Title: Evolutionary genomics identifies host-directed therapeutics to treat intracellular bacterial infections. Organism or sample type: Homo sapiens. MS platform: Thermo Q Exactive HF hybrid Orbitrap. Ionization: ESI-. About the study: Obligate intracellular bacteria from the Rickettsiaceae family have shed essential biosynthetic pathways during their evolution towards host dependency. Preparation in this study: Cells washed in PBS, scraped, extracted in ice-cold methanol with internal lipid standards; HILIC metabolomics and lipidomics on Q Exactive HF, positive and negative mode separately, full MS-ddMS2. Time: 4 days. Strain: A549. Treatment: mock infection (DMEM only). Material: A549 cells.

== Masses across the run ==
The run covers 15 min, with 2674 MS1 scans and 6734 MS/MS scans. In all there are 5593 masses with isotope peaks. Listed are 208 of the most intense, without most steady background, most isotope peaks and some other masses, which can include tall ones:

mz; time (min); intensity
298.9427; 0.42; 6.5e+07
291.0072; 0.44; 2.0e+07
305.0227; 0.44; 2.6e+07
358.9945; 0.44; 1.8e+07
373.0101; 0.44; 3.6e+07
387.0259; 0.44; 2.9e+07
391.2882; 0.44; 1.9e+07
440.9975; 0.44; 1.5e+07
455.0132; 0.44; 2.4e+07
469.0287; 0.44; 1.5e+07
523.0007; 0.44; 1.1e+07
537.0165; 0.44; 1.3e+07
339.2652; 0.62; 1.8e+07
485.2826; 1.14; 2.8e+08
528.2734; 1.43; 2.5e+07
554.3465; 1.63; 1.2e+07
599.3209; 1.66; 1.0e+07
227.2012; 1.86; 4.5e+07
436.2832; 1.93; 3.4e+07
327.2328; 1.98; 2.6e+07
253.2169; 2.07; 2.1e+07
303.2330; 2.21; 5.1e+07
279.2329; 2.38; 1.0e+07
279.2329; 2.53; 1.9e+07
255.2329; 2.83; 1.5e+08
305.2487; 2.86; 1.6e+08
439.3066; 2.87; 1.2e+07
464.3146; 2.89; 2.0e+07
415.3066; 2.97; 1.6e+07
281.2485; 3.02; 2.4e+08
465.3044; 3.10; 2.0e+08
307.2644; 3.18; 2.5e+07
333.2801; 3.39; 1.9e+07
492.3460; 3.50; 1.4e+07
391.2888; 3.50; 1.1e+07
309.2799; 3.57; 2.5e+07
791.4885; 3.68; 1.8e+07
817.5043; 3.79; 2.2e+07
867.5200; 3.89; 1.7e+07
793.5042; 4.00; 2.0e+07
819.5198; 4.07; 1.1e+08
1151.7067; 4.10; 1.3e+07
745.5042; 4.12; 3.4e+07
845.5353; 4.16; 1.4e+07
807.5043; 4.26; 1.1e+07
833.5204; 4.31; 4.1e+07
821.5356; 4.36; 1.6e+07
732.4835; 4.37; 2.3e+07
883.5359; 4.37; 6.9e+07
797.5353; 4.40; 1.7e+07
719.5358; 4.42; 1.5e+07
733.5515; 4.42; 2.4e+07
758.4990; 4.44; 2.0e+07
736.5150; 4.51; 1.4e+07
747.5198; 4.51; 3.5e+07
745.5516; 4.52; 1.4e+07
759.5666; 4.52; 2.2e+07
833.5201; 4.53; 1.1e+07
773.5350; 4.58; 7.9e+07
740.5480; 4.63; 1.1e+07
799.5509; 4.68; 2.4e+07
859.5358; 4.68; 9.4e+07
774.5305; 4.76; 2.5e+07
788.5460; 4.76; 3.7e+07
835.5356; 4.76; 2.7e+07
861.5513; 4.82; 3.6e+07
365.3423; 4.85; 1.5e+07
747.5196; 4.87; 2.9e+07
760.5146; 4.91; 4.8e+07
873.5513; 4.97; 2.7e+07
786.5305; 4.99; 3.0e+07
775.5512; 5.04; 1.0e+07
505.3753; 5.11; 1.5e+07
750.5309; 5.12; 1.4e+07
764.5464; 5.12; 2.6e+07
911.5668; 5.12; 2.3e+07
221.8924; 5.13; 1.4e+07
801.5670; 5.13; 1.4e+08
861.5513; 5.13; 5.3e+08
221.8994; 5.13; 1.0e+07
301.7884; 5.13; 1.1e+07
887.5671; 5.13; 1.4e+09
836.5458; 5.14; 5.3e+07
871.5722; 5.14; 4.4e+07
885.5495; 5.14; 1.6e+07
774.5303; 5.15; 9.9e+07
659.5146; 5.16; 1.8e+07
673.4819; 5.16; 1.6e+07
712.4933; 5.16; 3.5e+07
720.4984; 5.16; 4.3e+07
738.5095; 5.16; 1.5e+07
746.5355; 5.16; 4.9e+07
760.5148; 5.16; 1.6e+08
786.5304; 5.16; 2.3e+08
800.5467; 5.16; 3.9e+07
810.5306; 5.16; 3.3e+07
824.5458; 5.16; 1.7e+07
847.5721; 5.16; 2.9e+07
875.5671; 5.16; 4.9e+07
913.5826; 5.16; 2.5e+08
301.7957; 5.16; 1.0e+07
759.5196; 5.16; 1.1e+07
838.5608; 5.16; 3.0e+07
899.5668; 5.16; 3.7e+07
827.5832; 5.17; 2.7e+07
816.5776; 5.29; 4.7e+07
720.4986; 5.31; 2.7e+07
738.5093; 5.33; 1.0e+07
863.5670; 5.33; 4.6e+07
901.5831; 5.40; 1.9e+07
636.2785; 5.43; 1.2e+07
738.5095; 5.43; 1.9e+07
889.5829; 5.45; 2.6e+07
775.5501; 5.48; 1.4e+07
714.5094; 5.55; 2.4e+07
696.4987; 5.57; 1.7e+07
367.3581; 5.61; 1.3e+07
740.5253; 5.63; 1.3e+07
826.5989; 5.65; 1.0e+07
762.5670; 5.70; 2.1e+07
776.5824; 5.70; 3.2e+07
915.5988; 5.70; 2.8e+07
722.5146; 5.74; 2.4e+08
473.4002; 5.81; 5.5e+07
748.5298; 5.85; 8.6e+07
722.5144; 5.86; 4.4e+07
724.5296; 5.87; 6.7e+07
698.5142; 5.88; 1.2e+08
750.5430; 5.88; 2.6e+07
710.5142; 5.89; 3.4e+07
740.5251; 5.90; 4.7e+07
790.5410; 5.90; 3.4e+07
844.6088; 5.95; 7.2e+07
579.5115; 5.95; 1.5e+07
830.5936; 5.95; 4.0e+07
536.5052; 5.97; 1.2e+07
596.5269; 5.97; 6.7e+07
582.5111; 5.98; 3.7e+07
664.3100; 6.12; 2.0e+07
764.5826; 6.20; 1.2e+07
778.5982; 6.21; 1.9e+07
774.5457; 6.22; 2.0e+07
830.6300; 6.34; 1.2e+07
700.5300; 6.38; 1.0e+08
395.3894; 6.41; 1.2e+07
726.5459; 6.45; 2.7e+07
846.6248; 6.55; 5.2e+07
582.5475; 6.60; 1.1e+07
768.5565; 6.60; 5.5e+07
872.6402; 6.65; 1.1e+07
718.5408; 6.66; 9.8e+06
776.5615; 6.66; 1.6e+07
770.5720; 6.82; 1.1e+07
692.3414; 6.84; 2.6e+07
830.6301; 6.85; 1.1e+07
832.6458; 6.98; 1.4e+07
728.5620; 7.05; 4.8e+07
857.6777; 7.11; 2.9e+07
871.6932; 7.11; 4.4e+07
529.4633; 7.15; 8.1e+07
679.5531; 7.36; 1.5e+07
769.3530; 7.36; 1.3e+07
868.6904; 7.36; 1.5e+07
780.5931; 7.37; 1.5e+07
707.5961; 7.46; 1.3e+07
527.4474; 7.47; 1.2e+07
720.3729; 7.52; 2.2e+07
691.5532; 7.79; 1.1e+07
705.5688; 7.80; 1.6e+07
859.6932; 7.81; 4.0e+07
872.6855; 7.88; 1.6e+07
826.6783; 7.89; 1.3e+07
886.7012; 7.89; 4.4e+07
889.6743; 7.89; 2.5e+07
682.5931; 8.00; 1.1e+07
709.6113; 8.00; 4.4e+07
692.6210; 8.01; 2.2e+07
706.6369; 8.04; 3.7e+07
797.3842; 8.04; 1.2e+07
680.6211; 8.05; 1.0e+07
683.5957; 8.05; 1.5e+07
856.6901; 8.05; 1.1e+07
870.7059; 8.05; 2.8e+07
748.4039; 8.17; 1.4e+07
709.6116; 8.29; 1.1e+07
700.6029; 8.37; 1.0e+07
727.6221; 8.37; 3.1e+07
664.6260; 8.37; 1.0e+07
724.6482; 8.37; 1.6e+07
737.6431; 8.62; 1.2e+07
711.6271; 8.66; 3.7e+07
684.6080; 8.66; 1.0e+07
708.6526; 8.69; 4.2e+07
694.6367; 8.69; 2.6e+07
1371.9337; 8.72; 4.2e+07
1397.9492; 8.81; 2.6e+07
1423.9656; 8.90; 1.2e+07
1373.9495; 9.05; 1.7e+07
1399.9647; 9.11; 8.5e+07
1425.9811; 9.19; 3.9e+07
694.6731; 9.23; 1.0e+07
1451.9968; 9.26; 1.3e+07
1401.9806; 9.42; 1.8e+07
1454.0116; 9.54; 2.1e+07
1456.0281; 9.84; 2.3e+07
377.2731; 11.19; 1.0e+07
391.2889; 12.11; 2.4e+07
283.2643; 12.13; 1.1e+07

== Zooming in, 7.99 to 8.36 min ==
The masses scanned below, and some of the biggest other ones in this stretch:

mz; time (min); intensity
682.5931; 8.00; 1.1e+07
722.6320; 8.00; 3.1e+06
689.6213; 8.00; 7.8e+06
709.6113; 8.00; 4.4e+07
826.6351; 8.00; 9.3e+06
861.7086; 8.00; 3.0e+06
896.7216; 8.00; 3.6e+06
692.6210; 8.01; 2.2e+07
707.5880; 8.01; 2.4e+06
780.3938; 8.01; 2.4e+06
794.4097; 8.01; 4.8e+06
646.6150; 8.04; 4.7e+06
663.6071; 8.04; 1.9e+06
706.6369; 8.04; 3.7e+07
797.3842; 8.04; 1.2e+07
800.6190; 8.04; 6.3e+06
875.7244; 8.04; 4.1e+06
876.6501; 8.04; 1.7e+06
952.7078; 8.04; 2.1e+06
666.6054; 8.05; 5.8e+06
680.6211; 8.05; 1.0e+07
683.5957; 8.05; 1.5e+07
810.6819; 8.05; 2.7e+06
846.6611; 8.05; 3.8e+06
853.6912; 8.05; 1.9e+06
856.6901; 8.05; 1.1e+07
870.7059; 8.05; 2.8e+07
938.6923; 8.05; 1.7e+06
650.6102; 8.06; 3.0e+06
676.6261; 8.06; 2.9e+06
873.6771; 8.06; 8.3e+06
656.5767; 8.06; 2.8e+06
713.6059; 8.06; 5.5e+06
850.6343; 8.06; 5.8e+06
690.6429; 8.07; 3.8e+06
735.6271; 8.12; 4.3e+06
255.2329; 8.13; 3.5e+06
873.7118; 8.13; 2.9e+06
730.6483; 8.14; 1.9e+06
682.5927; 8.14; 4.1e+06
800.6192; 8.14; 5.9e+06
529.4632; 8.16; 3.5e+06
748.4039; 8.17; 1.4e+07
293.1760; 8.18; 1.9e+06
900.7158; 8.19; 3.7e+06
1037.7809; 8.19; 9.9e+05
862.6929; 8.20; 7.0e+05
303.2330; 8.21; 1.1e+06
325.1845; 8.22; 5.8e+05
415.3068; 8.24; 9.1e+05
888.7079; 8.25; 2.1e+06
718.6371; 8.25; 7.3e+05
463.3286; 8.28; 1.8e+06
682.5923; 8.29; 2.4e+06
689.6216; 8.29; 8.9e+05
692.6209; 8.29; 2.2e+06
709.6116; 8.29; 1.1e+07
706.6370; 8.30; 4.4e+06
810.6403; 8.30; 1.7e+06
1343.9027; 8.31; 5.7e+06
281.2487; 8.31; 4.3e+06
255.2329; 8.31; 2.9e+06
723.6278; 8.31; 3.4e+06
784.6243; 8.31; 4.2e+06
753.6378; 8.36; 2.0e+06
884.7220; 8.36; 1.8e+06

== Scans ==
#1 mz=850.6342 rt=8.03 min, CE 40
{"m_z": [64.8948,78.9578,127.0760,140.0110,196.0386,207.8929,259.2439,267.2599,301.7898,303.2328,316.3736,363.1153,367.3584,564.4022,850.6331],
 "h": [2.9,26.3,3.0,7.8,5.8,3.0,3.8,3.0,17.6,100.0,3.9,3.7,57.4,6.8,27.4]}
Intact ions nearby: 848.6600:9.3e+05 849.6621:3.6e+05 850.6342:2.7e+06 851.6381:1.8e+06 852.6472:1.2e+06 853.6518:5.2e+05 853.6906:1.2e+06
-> phosphatidylethanolamine; PE 20:4_24:0; C49H90NO8P; [M-H]-.
Assigned peaks: 850.6331 C49H89NO8P- (precursor) | 564.4022 C29H59NO7P- | 367.3584 C24H47O2- | 303.2328 C20H31O2- | 196.0386 C5H11NO5P- | 140.0110 C2H7NO4P-

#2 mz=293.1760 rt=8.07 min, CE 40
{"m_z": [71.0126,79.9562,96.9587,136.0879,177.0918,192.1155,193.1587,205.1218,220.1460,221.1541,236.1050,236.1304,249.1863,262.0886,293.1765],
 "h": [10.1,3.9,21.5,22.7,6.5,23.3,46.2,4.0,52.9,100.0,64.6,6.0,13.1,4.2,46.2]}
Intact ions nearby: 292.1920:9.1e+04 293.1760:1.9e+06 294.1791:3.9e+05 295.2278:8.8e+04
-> The ion is best explained as C17H25O4-.
Assigned peaks: 293.1765 C17H25O4- (precursor) | 249.1863 C16H25O2- loss of CO2 | 236.1050 C13H16O4-• | 221.1541 C14H21O2- loss of C3H4O2 | 220.1460 C14H20O2-• | 193.1587 C13H21O- loss of C4H4O3 | 192.1155 C12H16O2-• | 177.0918 C11H13O2- loss of C6H12O2

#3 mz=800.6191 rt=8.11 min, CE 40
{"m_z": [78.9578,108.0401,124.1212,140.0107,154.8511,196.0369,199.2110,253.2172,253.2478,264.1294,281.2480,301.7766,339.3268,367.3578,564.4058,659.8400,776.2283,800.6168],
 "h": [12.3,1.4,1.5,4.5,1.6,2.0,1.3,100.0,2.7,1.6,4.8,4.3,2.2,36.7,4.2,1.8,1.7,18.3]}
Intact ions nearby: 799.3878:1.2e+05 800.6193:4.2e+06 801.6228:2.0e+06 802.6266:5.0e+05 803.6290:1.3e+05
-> phosphatidylethanolamine; PE 16:1_24:0; C45H88NO8P; [M-H]-.
Assigned peaks: 800.6168 C45H87NO8P- (precursor) | 367.3578 C24H47O2- | 281.2480 C18H33O2- | 253.2172 C16H29O2- | 140.0107 C2H7NO4P-

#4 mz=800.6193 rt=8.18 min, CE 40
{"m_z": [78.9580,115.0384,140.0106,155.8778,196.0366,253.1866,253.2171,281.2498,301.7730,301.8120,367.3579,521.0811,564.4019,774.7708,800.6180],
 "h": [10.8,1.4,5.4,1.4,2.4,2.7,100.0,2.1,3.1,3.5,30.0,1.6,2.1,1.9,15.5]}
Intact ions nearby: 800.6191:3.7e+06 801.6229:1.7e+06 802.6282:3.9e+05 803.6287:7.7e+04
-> phosphatidylethanolamine; PE 16:1_24:0; C45H88NO8P; [M-H]-.
Assigned peaks: 800.6180 C45H87NO8P- (precursor) | 367.3579 C24H47O2- | 253.2171 C16H29O2- | 78.9580 O3P-

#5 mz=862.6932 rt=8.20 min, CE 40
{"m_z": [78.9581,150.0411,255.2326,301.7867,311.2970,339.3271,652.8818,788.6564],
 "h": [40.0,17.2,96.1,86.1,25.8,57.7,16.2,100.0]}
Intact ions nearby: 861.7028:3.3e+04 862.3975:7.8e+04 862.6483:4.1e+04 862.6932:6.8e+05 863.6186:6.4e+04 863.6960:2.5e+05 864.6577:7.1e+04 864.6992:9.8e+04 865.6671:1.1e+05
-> The ion is C48H97NO9P-.

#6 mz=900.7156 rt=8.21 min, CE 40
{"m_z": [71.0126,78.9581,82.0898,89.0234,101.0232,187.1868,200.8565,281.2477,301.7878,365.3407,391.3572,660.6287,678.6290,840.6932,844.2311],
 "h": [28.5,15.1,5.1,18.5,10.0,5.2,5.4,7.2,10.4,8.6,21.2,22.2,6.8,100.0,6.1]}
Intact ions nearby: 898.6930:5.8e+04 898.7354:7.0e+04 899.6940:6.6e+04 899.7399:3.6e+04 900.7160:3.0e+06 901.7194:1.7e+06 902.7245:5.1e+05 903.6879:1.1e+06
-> The ion is C51H98NO11-. Confidence 0.98.
Assigned peaks: 840.6932 C49H94NO9- loss of C2H4O2 | 660.6287 C43H82NO3- | 391.3572 C26H47O2- | 281.2477 C18H33O2- | 89.0234 C3H5O3-

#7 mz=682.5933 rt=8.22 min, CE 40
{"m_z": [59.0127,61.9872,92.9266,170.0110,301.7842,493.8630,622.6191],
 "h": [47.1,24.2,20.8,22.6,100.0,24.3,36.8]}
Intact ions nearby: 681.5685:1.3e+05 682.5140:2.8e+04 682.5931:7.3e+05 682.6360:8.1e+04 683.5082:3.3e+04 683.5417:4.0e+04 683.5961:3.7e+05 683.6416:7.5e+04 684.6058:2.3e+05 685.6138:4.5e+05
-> Likely inorganic or metal-containing ion. Confidence 0.80.

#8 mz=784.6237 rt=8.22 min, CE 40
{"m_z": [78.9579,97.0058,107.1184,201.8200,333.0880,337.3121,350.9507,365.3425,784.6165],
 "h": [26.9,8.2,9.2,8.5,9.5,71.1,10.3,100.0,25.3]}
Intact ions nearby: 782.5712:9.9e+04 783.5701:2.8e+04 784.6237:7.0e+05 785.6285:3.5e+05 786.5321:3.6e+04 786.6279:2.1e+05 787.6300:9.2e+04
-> Likely formula C45H88NO7P ([M-H]-, ion C45H87NO7P-).

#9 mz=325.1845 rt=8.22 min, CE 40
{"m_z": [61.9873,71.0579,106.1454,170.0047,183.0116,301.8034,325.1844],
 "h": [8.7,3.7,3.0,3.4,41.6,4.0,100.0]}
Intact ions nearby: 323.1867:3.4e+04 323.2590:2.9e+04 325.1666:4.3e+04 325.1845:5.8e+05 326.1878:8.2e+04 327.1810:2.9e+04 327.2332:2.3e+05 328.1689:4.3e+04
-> The ion is C18H29O3S-. Confidence 0.94. Class: Benzene and substituted derivatives.
Assigned peaks: 325.1844 C18H29O3S- (precursor) | 183.0116 C8H7O3S- loss of C10H22

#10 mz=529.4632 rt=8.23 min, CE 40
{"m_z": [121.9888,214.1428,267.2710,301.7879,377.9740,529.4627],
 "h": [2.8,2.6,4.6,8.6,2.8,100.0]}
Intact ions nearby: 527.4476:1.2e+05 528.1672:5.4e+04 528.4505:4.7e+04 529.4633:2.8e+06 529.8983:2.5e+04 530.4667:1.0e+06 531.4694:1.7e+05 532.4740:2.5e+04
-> Best ion formula, uncertain: C35H61O3-. A better scan would help confirm this.

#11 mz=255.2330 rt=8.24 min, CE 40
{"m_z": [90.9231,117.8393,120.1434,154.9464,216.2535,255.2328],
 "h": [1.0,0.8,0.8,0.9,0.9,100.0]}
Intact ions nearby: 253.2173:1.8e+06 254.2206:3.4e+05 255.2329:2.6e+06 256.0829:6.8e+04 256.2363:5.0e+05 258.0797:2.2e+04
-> Best ion formula, uncertain: C16H31O2-. A better scan would help confirm this.

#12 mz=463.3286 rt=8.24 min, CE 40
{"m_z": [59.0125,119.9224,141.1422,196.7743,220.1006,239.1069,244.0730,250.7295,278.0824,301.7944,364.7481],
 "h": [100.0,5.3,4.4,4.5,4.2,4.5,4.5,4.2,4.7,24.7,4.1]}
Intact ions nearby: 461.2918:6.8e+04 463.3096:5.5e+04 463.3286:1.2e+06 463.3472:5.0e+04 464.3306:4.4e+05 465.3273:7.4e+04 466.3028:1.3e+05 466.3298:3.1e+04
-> Best ion formula, uncertain: C24H47O8-. A better scan would help confirm this.

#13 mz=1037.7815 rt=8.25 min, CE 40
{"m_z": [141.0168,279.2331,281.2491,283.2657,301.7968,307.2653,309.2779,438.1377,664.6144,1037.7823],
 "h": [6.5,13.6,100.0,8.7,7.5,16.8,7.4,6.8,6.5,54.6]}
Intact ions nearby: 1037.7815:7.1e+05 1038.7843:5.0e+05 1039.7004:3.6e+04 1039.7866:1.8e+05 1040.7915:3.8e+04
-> Likely formula C60H111O11P ([M-H]-, ion C60H110O11P-). Confidence 0.93. Class: Glycerophospholipids.
Ranked candidates for C60H111O11P [M-H]-: CCCCCC=CCC=CCCCCCCCCCC(=O)OCC(COP(=O)(O)OCC(CO)OC(=O)CCCCCCCCCCCCCCC)OC(=O)CCCCCCCC=CCCCCCCCC, p=13% | CCCCCC=CCC=CCCCCCCCCCC(=O)OC(COC(=O)CCCCCCCC=CCCCCCCCC)COP(=O)(O)OCC(CO)OC(=O)CCCCCCCCCCCCCCC, p=12% | CCCCCCCCC=CCCCCCCCC(=O)OCC(COP(=O)(O)OCC(CO)OC(=O)CCCCCCCC=CCCCCCCCC)OC(=O)CCCCCCCC=CCCCCCCCC, p=7% | CCCCCC=CCC=CCCCCCCCCCC(=O)OC(COC(=O)CCCCCCCCCCCCCCC)COP(=O)(O)OCC(CO)OC(=O)CCCCCCCC=CCCCCCCCC, p=6% | CCCCCC=CCC=CCCCCCCCCCC(=O)OC(COC(=O)CCCCCCCCCC=CCCCCCCCC)COP(=O)(O)OCC(CO)OC(=O)CCCCCCCCCCCCC, p=5% | not listed, p=57%
Assigned peaks: 1037.7823 C60H110O11P- (precursor) | 281.2491 C18H33O2- | 279.2331 C18H31O2-

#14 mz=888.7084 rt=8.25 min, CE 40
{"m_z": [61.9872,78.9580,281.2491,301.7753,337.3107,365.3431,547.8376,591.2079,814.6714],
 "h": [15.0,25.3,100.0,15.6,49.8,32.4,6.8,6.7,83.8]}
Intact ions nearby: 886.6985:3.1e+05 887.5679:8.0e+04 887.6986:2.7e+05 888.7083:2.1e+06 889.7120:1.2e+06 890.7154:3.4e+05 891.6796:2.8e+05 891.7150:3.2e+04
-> The ion is C50H99NO9P-. Confidence 0.97. Class: Glycerophospholipids.
Assigned peaks: 365.3431 C24H45O2- | 337.3107 C22H41O2- | 281.2491 C18H33O2- | 78.9580 O3P-

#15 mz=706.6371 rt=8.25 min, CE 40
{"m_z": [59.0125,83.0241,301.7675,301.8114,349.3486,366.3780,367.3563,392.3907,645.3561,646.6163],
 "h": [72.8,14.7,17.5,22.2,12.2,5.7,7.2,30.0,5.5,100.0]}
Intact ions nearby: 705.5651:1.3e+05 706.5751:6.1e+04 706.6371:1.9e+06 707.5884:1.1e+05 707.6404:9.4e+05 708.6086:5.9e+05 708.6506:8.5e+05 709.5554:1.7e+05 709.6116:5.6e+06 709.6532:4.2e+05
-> The ion is C44H84NO5-. Another ion of the same compound would help confirm this.

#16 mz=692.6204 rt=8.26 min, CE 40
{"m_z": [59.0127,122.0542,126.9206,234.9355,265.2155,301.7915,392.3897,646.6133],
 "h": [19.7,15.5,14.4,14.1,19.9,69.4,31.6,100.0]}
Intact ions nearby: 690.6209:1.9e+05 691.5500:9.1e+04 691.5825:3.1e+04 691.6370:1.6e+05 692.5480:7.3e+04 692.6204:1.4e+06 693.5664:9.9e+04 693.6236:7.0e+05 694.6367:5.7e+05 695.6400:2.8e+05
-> Comes out with scan 15, and together they fit one molecule, C42H81NO3, as [M+CH3COO]- there and [M+HCOO]- here. The ion is then C43H82NO5-.

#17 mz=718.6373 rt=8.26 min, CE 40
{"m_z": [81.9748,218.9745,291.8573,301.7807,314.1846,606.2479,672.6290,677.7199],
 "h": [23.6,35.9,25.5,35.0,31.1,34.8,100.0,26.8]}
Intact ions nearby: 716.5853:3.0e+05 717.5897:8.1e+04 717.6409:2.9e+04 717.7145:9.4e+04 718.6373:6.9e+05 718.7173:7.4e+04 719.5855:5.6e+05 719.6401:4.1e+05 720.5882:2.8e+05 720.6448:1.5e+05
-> Best ion formula, uncertain: C45H84NO5-. A better scan would help confirm this. Some main peaks are unassigned, so the spectrum may be mixed.

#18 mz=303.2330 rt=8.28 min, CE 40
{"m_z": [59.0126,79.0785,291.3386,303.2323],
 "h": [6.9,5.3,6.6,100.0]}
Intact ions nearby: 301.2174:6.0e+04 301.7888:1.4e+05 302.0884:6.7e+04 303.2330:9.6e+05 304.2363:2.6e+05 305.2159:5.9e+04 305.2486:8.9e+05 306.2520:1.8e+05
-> Best ion formula, uncertain: C20H31O2-. A better scan would help confirm this.

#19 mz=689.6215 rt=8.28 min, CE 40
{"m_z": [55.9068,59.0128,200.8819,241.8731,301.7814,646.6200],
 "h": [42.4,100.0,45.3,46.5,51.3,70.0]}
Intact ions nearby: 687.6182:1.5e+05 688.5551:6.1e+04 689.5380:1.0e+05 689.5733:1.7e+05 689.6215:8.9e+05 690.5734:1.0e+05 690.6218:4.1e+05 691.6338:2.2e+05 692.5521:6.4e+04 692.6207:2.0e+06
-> Likely inorganic or metal-containing ion. Confidence 0.65.

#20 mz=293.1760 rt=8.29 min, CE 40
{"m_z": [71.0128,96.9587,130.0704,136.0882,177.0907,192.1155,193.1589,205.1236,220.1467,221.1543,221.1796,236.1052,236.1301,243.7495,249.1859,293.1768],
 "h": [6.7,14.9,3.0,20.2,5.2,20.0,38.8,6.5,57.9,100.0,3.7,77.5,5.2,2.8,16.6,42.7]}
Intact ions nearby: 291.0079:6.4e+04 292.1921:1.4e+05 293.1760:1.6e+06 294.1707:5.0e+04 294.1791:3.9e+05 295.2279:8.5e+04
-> Precursor ion composition C17H25O4-; no structure assigned.
Assigned peaks: 293.1768 C17H25O4- (precursor) | 249.1859 C16H25O2- loss of CO2 | 236.1052 C13H16O4-• | 221.1543 C14H21O2- loss of C3H4O2 | 220.1467 C14H20O2-• | 205.1236 C13H17O2- loss of C4H8O2 | 193.1589 C13H21O- loss of C4H4O3 | 192.1155 C12H16O2-• | 71.0128 C3H3O2-

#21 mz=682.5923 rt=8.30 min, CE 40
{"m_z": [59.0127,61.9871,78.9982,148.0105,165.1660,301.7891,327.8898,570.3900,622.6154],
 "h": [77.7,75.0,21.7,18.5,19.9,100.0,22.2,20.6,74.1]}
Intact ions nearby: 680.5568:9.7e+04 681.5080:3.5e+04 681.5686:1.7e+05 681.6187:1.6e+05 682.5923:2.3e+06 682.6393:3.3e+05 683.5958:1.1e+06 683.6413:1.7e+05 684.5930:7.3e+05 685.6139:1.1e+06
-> Elutes with scan 15, and the two masses fit one molecule, C42H81NO3, as [M+CH3COO]- there and [M+Cl]- here. Going by this scan only: Likely inorganic or metal-containing ion. Confidence 0.80.

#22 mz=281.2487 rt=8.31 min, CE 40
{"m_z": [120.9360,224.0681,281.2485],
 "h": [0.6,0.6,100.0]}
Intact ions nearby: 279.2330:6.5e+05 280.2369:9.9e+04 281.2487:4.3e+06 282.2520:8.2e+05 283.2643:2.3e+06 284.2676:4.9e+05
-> Best ion formula, uncertain: C18H33O2-. A better scan would help confirm this.

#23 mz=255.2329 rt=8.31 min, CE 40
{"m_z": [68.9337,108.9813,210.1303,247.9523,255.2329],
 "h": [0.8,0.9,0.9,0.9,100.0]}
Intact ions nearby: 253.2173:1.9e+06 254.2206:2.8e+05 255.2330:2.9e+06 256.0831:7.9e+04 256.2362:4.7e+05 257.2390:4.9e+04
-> Best ion formula, uncertain: C16H31O2-. A better scan would help confirm this.

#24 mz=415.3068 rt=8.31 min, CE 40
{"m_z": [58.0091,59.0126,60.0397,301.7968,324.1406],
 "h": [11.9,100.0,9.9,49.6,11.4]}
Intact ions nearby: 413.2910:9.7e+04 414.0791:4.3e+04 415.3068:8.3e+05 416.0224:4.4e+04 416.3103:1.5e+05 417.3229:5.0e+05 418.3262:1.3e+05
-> Best ion formula, uncertain: C23H43O6-. A better scan would help confirm this.

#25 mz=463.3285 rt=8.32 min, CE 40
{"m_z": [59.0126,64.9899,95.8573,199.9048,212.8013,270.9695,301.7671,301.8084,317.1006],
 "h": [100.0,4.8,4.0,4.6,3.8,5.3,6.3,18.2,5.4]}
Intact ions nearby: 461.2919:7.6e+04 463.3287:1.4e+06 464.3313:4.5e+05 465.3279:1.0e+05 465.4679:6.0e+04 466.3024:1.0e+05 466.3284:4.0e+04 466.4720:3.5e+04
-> Best ion formula, uncertain: C24H47O8-. A better scan would help confirm this.

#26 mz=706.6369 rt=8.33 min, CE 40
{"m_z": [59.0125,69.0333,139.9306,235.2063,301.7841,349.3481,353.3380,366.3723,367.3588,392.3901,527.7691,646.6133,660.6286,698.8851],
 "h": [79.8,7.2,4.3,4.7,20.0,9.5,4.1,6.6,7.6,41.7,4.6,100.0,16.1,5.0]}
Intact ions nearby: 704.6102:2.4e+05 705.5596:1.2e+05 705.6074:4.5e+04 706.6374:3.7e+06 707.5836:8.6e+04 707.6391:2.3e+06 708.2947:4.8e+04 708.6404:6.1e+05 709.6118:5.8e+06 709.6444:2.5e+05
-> The ion is C44H84NO5-. Confidence 0.99. Class: Sphingolipids.
Assigned peaks: 660.6286 C43H82NO3- loss of CH2O2 | 646.6133 C42H80NO3- loss of C2H4O2 | 392.3901 C26H50NO- | 367.3588 C24H47O2- | 349.3481 C24H45O- | 235.2063 C16H27O-

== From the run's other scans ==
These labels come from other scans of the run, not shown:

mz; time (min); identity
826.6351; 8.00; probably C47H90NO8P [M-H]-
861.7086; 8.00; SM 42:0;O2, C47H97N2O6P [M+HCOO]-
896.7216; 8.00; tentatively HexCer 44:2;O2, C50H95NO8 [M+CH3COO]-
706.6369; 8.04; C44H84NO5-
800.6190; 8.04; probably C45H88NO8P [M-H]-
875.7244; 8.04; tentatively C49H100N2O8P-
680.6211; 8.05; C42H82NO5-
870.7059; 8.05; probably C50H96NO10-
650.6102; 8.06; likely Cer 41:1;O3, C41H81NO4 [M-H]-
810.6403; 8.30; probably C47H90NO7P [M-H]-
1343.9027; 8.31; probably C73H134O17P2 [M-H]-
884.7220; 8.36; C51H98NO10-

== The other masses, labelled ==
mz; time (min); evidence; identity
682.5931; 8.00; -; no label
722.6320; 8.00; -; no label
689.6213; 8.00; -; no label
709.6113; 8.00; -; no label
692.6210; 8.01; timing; probably [M+HCOO]- of the molecule that gives 706.6369 (C42H81NO3)
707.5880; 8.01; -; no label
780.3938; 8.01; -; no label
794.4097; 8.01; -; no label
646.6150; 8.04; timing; probably [M-H]- of the molecule that gives 706.6369 (C42H81NO3)
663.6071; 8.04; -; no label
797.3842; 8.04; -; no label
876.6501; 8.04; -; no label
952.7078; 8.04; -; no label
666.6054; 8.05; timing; probably [M+HCOO]- of the molecule that gives 680.6211 (C40H79NO3)
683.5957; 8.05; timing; probably [M+NO3]- of the molecule that gives 680.6211 (C40H79NO3)
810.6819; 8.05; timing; probably [M-H]- of the molecule that gives 870.7059 (C48H93NO8)
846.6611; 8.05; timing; probably [M+Cl]- of the molecule that gives 870.7059 (C48H93NO8)
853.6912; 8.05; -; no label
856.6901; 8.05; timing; probably [M+HCOO]- of the molecule that gives 870.7059 (C48H93NO8)
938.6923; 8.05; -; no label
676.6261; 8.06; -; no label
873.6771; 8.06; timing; probably [M+NO3]- of the molecule that gives 870.7059 (C48H93NO8)
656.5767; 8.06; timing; probably [M+Cl]- of the molecule that gives 680.6211 (C40H79NO3)
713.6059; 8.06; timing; probably [M+NO3]- of the molecule that gives 650.6102 (likely Cer 41:1;O3)
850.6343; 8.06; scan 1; PE 20:4_24:0, C49H90NO8P [M-H]-
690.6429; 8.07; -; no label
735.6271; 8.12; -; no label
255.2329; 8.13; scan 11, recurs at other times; tentatively C16H31O2- (perhaps background, or a peak's tail)
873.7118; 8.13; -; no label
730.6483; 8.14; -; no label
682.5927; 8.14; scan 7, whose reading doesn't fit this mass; no label
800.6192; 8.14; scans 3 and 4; PE 16:1_24:0, C45H88NO8P [M-H]-
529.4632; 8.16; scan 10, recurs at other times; tentatively C35H61O3- (perhaps background, or a peak's tail)
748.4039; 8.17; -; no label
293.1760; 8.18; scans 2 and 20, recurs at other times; C17H25O4- (perhaps background, or a peak's tail)
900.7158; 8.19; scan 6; C51H98NO11-
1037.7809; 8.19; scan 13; probably C60H111O11P [M-H]-
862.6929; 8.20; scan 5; probably C48H97NO9P-
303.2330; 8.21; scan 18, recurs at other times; tentatively C20H31O2- (perhaps background, or a peak's tail)
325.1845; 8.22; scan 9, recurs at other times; C18H29O3S- (perhaps background, or a peak's tail)
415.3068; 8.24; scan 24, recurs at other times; tentatively C23H43O6- (perhaps background, or a peak's tail)
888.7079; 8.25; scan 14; C50H99NO9P-
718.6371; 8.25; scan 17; tentatively C45H84NO5- (the spectrum may be mixed)
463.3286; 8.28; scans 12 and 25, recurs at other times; tentatively C24H47O8- (perhaps background, or a peak's tail)
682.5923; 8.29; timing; probably [M+Cl]- of the molecule that gives 706.6370 (C42H81NO3)
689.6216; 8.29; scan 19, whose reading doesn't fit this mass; no label
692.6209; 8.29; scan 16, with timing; probably [M+HCOO]- of the molecule that gives 706.6370 (C42H81NO3)
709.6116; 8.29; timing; probably [M+NO3]- of the molecule that gives 706.6370 (C42H81NO3)
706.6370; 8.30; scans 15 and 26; probably C44H84NO5-, which with 692.6209, 682.5923 and 709.6116 fits [M+CH3COO]- of C42H81NO3
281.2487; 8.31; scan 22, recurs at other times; tentatively C18H33O2- (perhaps background, or a peak's tail)
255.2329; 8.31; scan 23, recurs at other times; tentatively C16H31O2- (perhaps background, or a peak's tail)
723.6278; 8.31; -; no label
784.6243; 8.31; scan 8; probably C45H88NO7P [M-H]-
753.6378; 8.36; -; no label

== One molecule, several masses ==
- At 8.04 min, 3 masses probably come from one molecule, C42H81NO3: 706.6369 [M+CH3COO]-, 646.6150 [M-H]- and 692.6210 [M+HCOO]-.
- At 8.05 min, 5 masses probably come from one molecule, C48H93NO8: 870.7059 [M+CH3COO]-, 810.6819 [M-H]-, 856.6901 [M+HCOO]-, 846.6611 [M+Cl]- and 873.6771 [M+NO3]-.
- At 8.05 min, 4 masses probably come from one molecule, C40H79NO3: 680.6211 [M+CH3COO]-, 666.6054 [M+HCOO]-, 656.5767 [M+Cl]- and 683.5957 [M+NO3]-.
- At 8.06 min, 2 masses probably come from one molecule, likely Cer 41:1;O3 (C41H81NO4): 650.6102 [M-H]- and 713.6059 [M+NO3]-.
- At 8.30 min, 4 masses probably come from one molecule, C42H81NO3: 706.6370 [M+CH3COO]-, 692.6209 [M+HCOO]-, 682.5923 [M+Cl]- and 709.6116 [M+NO3]-.